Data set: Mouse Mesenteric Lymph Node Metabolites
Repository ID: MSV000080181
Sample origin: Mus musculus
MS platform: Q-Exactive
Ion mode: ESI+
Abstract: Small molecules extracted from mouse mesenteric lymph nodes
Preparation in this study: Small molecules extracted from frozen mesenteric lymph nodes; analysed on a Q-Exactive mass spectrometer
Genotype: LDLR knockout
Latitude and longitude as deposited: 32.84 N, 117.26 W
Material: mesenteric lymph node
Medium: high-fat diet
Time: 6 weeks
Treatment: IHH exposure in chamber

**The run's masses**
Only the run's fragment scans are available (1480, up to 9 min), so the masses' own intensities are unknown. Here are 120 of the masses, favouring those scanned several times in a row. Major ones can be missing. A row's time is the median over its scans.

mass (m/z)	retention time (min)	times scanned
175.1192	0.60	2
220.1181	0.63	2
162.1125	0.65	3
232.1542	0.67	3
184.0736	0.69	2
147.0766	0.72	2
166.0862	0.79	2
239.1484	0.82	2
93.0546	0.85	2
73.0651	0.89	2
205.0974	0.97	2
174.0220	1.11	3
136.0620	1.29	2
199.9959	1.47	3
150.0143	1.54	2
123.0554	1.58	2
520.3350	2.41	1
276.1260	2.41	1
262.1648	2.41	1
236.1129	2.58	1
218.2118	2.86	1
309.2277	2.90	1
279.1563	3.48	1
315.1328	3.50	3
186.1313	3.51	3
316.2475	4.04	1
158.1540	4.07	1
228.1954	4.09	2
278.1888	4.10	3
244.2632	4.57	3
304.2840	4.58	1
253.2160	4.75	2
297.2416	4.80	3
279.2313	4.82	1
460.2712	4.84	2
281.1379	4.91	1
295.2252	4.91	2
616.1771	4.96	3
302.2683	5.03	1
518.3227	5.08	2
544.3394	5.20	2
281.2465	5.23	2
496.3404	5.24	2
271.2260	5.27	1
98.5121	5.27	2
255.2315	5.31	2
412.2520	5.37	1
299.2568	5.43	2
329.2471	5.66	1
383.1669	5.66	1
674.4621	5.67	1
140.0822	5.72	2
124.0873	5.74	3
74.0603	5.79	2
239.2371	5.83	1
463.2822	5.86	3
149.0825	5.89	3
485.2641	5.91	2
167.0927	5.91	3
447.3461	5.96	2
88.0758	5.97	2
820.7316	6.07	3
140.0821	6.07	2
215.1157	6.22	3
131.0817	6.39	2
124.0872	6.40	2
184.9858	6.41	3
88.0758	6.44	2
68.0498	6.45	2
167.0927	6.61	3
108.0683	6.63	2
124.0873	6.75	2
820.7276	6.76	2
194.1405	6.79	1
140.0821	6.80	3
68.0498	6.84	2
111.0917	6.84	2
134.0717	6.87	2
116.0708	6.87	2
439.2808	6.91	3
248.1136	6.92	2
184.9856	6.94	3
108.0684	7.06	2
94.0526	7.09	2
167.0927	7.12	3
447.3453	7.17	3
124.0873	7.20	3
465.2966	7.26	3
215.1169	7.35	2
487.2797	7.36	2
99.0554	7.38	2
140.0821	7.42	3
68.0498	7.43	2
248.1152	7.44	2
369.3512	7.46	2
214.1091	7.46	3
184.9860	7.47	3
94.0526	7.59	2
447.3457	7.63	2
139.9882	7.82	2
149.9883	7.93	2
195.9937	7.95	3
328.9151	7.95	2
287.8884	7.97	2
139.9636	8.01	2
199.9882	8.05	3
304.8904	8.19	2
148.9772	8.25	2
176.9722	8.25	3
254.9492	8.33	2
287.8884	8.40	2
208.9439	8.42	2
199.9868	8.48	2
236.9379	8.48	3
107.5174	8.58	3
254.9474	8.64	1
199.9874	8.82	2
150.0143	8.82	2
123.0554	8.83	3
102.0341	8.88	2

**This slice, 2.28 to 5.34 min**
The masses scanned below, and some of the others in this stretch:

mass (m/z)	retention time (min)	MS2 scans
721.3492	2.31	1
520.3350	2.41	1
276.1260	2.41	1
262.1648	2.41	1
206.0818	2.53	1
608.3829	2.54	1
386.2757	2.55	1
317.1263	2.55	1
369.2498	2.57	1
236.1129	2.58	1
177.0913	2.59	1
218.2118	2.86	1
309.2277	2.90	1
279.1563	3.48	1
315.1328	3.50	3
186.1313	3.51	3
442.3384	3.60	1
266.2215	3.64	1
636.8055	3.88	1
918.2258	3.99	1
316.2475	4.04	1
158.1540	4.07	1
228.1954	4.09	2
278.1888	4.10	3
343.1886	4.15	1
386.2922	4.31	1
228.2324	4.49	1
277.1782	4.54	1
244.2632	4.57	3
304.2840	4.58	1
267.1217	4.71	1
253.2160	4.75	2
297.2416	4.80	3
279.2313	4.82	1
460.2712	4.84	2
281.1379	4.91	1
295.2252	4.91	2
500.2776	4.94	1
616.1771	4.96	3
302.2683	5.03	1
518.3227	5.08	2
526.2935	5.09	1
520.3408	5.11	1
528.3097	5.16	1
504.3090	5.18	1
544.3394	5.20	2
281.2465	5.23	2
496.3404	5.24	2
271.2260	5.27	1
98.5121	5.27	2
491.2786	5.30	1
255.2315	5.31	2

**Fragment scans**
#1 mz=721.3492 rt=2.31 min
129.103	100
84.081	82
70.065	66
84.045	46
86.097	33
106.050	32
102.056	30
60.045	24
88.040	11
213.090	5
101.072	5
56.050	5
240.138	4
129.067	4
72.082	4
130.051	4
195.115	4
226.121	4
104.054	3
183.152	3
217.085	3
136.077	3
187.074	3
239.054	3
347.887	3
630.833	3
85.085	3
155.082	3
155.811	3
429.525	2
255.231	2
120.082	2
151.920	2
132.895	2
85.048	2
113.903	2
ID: Small ions: 106.050 C3H8NO3+, 102.056 C4H8NO2+, 88.040 C3H6NO2+, 86.097 C5H12N+, 84.081 C5H10N+, 84.045 C4H6NO+, 70.065 C4H8N+, 60.045 C2H6NO+.

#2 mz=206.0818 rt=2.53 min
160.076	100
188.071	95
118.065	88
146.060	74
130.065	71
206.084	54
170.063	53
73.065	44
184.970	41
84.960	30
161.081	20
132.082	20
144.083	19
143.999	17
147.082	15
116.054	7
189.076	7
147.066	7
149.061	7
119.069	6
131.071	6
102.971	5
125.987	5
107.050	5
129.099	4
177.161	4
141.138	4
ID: Tentative: Indolelactic acid (C11H11NO3, [M+H]+), O=C(O)C(O)Cc1c[nH]c2ccccc12, or a close isomer.
Assigned peaks:
188.071 C11H10NO2+ loss of H2O
160.076 C10H10NO+ loss of CH2O2
146.060 C9H8NO+ loss of C2H4O2
130.065 C9H8N+ loss of C2H4O3
118.065 C8H8N+ loss of C3H4O3

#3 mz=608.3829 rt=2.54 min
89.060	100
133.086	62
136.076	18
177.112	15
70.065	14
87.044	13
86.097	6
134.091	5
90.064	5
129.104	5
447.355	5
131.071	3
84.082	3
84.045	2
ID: The ion is C26H58NO14+. (p = 0.99).
Assigned peaks:
177.112 C8H17O4+
133.086 C6H13O3+
89.060 C4H9O2+
87.044 C4H7O2+

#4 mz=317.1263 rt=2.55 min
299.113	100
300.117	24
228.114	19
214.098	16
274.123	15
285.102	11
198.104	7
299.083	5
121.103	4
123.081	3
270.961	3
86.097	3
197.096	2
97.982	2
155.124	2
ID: C15H17N4O4+; most likely C15H16N4O4 as [M+H]+. No structure assigned. (p = 0.93).
Assigned peaks:
299.113 C15H15N4O3+ loss of H2O
228.114 C13H14N3O+ loss of C2H3NO3
214.098 C12H12N3O+

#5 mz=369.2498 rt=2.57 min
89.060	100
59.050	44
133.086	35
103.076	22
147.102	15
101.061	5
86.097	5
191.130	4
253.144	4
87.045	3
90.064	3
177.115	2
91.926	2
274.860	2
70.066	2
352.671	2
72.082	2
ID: C17H37O8+; most likely C17H36O8 as [M+H]+. No structure assigned. (p = 0.98).
Assigned peaks:
147.102 C7H15O3+
133.086 C6H13O3+
103.076 C5H11O2+
101.061 C5H9O2+
89.060 C4H9O2+
59.050 C3H7O+

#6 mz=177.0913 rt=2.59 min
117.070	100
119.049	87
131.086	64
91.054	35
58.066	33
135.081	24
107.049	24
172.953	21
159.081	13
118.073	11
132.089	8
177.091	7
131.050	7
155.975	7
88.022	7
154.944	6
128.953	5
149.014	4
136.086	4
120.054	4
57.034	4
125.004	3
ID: C11H13O2+; most likely C11H12O2 as [M+H]+. No structure assigned. (p = 0.93).
Assigned peaks:
177.091 C11H13O2+ (precursor)
159.081 C11H11O+ loss of H2O
135.081 C9H11O+ loss of C2H2O
131.086 C10H11+ loss of CH2O2
131.050 C9H7O+ loss of C2H6O
119.049 C8H7O+ loss of C3H6O
117.070 C9H9+ loss of C2H4O2
107.049 C7H7O+ loss of C4H6O
91.054 C7H7+ loss of C4H6O2

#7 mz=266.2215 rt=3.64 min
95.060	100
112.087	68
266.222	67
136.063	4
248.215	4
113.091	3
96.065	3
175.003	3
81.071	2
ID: C15H28N3O+; most likely C15H27N3O as [M+H]+. No structure assigned. (p = 1.00).
Assigned peaks:
266.222 C15H28N3O+ (precursor)
112.087 C5H10N3+
95.060 C5H7N2+

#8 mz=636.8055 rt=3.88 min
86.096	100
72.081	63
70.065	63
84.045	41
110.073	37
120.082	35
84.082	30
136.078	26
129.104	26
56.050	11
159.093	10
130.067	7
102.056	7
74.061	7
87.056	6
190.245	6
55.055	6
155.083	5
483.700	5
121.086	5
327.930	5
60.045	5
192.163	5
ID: Small ions: 102.056 C4H8NO2+, 87.056 C3H7N2O+, 86.096 C5H12N+, 84.082 C5H10N+, 84.045 C4H6NO+, 74.061 C3H8NO+, 72.081 C4H10N+, 70.065 C4H8N+, 56.050 C3H6N+, 55.055 C4H7+.

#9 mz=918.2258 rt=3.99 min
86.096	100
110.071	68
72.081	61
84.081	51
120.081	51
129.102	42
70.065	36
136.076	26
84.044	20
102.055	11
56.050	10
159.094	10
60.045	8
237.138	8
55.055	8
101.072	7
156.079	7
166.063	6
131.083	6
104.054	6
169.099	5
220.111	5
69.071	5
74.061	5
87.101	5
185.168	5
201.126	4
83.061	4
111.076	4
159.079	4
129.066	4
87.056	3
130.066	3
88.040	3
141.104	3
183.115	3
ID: Small ions: 120.081 C8H10N+, 102.055 C4H8NO2+, 101.072 C4H9N2O+, 86.096 C5H12N+, 84.081 C5H10N+, 84.044 C4H6NO+, 74.061 C3H8NO+, 72.081 C4H10N+, 70.065 C4H8N+, 69.071 C5H9+, 60.045 C2H6NO+, 56.050 C3H6N+, 55.055 C4H7+.

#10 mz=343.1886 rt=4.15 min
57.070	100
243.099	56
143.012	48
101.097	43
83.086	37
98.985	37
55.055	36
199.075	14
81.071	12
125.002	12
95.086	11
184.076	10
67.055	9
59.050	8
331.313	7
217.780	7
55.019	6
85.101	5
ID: C14H32O7P+; most likely C14H31O7P as [M+H]+. No structure assigned. (p = 0.94).
Assigned peaks:
243.099 C8H20O6P+
101.097 C6H13O+
98.985 H4O4P+
95.086 C7H11+
85.101 C6H13+
83.086 C6H11+
81.071 C6H9+
67.055 C5H7+
59.050 C3H7O+
57.070 C4H9+
55.055 C4H7+
55.019 C3H3O+

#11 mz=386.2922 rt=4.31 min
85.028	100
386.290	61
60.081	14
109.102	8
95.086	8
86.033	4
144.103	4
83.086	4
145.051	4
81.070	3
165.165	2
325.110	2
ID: acylcarnitine; CAR 14:1;O; C21H39NO5; [M+H]+.
Assigned peaks:
386.290 C21H40NO5+ (precursor)
109.102 C8H13+
95.086 C7H11+
85.028 C4H5O2+
60.081 C3H10N+

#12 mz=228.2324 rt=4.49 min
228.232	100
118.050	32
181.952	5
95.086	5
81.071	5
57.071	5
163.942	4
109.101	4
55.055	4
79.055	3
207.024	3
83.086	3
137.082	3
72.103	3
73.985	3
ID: Best ion formula, uncertain: C14H30NO+.

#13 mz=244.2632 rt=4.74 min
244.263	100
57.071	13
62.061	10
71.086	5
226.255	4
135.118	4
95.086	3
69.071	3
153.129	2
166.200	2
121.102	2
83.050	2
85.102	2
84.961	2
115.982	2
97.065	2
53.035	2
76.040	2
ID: C15H34NO+; most likely C15H33NO as [M+H]+. No structure assigned. (p = 0.86).
Assigned peaks:
244.263 C15H34NO+ (precursor)
95.086 C7H11+
85.102 C6H13+
71.086 C5H11+
69.071 C5H9+
62.061 C2H8NO+
57.071 C4H9+
Possible structures for C15H33NO [M+H]+ (probability):
2-(tridecan-2-ylamino)ethanol, CCCCCCCCCCCC(C)NCCO: 0.13
not listed: 0.87

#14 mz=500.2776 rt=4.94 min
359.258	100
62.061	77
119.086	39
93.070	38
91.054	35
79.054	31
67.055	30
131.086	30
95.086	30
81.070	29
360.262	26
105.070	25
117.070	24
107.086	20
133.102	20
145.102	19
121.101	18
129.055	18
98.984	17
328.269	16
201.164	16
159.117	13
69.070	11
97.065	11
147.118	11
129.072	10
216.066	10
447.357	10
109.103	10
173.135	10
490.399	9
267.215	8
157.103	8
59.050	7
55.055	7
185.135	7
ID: lysophosphatidylethanolamine; LPE 20:5; C25H42NO7P; [M+H]+.
Assigned peaks:
359.258 C23H35O3+
216.066 C12H10NO3+
201.164 C15H21+
159.117 C12H15+
147.118 C11H15+
145.102 C11H13+
133.102 C10H13+
131.086 C10H11+
129.055 C6H9O3+
121.101 C9H13+
119.086 C9H11+
117.070 C9H9+
107.086 C8H11+
105.070 C8H9+
98.984 H4O4P+
97.065 C6H9O+
95.086 C7H11+
93.070 C7H9+
91.054 C7H7+
81.070 C6H9+
79.054 C6H7+
69.070 C5H9+
67.055 C5H7+
62.061 C2H8NO+
59.050 C3H7O+
55.055 C4H7+

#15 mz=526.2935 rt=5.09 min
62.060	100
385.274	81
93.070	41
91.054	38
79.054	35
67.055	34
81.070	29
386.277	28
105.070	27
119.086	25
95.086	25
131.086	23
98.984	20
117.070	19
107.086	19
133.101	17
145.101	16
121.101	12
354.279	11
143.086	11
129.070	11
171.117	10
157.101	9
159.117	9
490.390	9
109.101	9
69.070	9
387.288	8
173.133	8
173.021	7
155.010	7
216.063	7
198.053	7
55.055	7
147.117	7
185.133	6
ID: Lipid: LPE 22:6 (C27H44NO7P, [M+H]+).
Assigned peaks:
387.288 C25H39O3+
385.274 C25H37O3+
216.063 C5H15NO6P+
198.053 C5H13NO5P+
185.133 C14H17+
173.133 C13H17+
173.021 C3H10O6P+
171.117 C13H15+
159.117 C12H15+
157.101 C12H13+
155.010 C3H8O5P+
147.117 C11H15+
145.101 C11H13+
143.086 C11H11+
133.101 C10H13+
131.086 C10H11+
129.070 C10H9+
121.101 C9H13+
119.086 C9H11+
117.070 C9H9+
109.101 C8H13+
107.086 C8H11+
105.070 C8H9+
98.984 H4O4P+
95.086 C7H11+
93.070 C7H9+
91.054 C7H7+
81.070 C6H9+
79.054 C6H7+
69.070 C5H9+
67.055 C5H7+
62.060 C2H8NO+
55.055 C4H7+

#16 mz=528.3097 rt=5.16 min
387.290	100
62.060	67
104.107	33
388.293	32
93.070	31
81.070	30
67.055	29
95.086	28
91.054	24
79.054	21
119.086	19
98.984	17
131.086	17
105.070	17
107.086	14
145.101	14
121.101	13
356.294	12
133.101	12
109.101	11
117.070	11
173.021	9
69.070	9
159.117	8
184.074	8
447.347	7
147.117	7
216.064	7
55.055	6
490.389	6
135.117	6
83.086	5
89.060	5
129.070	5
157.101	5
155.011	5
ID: The ion is C27H47NO7P+. (p = 1.00).
Assigned peaks:
387.290 C25H39O3+
356.294 C24H38NO+
216.064 C5H15NO6P+
184.074 C5H15NO4P+
173.021 C3H10O6P+
159.117 C12H15+
157.101 C12H13+
155.011 C3H8O5P+
147.117 C11H15+
145.101 C11H13+
135.117 C10H15+
133.101 C10H13+
131.086 C10H11+
129.070 C10H9+
121.101 C9H13+
119.086 C9H11+
117.070 C9H9+
109.101 C8H13+
107.086 C8H11+
105.070 C8H9+
104.107 C5H14NO+
98.984 H4O4P+
95.086 C7H11+
93.070 C7H9+
91.054 C7H7+
83.086 C6H11+
81.070 C6H9+
79.054 C6H7+
69.070 C5H9+
67.055 C5H7+
62.060 C2H8NO+
55.055 C4H7+

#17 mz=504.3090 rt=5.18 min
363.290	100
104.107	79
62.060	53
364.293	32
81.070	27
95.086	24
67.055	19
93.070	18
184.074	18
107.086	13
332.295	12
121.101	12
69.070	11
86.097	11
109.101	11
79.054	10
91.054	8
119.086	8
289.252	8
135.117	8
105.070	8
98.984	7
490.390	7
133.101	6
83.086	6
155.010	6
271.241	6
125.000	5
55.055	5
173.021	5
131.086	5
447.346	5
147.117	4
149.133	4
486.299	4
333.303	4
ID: The ion is C25H47NO7P+. May be an in-source fragment. (p = 1.00).
Assigned peaks:
363.290 C23H39O3+
332.295 C22H38NO+
289.252 C20H33O+
271.241 C20H31+
184.074 C5H15NO4P+
173.021 C3H10O6P+
155.010 C3H8O5P+
149.133 C11H17+
147.117 C11H15+
135.117 C10H15+
133.101 C10H13+
131.086 C10H11+
125.000 C2H6O4P+
121.101 C9H13+
119.086 C9H11+
109.101 C8H13+
107.086 C8H11+
105.070 C8H9+
104.107 C5H14NO+
98.984 H4O4P+
95.086 C7H11+
93.070 C7H9+
91.054 C7H7+
86.097 C5H12N+
83.086 C6H11+
81.070 C6H9+
79.054 C6H7+
69.070 C5H9+
67.055 C5H7+
62.060 C2H8NO+
55.055 C4H7+

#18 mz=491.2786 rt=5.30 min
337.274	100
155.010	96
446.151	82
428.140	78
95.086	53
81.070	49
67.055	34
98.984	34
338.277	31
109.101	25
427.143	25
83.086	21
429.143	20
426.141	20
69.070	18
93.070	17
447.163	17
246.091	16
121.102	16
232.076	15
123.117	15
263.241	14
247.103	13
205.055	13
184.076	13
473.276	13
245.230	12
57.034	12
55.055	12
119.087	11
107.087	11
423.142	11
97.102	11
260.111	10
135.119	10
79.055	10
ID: Small ions: 123.117 C9H15+, 121.102 C9H13+, 109.101 C8H13+, 107.087 C8H11+, 97.102 C7H13+, 95.086 C7H11+, 93.070 C7H9+, 83.086 C6H11+, 81.070 C6H9+, 79.055 C6H7+, 69.070 C5H9+, 67.055 C5H7+, 57.034 C3H5O+, 55.055 C4H7+.

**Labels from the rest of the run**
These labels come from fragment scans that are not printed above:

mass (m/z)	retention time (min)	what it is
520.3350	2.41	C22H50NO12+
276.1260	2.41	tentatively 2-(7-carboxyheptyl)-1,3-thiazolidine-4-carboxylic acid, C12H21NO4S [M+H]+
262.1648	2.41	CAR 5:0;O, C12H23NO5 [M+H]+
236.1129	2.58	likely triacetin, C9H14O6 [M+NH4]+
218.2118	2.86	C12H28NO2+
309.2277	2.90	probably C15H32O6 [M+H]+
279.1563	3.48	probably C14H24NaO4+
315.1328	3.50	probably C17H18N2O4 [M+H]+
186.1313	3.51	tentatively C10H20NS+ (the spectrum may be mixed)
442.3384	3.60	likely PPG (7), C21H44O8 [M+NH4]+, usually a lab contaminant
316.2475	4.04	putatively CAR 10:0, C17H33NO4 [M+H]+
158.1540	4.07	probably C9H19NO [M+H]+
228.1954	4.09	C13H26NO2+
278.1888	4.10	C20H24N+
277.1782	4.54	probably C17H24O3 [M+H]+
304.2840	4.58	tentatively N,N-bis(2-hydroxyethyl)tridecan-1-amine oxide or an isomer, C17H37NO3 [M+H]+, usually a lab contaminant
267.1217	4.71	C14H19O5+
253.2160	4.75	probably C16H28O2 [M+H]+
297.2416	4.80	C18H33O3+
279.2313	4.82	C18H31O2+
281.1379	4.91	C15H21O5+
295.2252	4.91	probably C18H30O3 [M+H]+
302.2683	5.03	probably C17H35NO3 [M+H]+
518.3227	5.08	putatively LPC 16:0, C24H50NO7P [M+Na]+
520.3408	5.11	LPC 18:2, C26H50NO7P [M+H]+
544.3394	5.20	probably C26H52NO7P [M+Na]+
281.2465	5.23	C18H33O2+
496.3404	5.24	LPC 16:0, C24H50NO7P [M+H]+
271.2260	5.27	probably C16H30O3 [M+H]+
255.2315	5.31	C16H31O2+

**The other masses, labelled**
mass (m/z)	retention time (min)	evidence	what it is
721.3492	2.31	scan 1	unassigned
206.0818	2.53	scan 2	tentatively Indolelactic acid or an isomer, C11H11NO3 [M+H]+
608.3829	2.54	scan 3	C26H58NO14+
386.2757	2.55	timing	probably [M+NH4]+ of the molecule that gives 369.2498 (C17H36O8)
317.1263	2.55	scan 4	probably C15H16N4O4 [M+H]+
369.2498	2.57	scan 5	probably C17H36O8 [M+H]+
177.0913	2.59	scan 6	probably C11H12O2 [M+H]+
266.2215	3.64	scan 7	probably C15H27N3O [M+H]+
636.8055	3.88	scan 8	unassigned
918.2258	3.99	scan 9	unassigned
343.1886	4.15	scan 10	probably C14H31O7P [M+H]+
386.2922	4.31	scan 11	CAR 14:1;O, C21H39NO5 [M+H]+
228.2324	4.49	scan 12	tentatively C14H30NO+
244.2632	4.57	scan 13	probably C15H33NO [M+H]+
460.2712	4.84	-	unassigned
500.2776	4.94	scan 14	LPE 20:5, C25H42NO7P [M+H]+
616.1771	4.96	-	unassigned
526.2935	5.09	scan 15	LPE 22:6, C27H44NO7P [M+H]+
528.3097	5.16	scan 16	C27H47NO7P+
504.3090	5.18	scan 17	C25H47NO7P+
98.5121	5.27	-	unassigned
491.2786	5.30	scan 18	unassigned

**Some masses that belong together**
- At 2.57 min, 2 masses probably come from one molecule, C17H36O8: 369.2498 [M+H]+ and 386.2757 [M+NH4]+.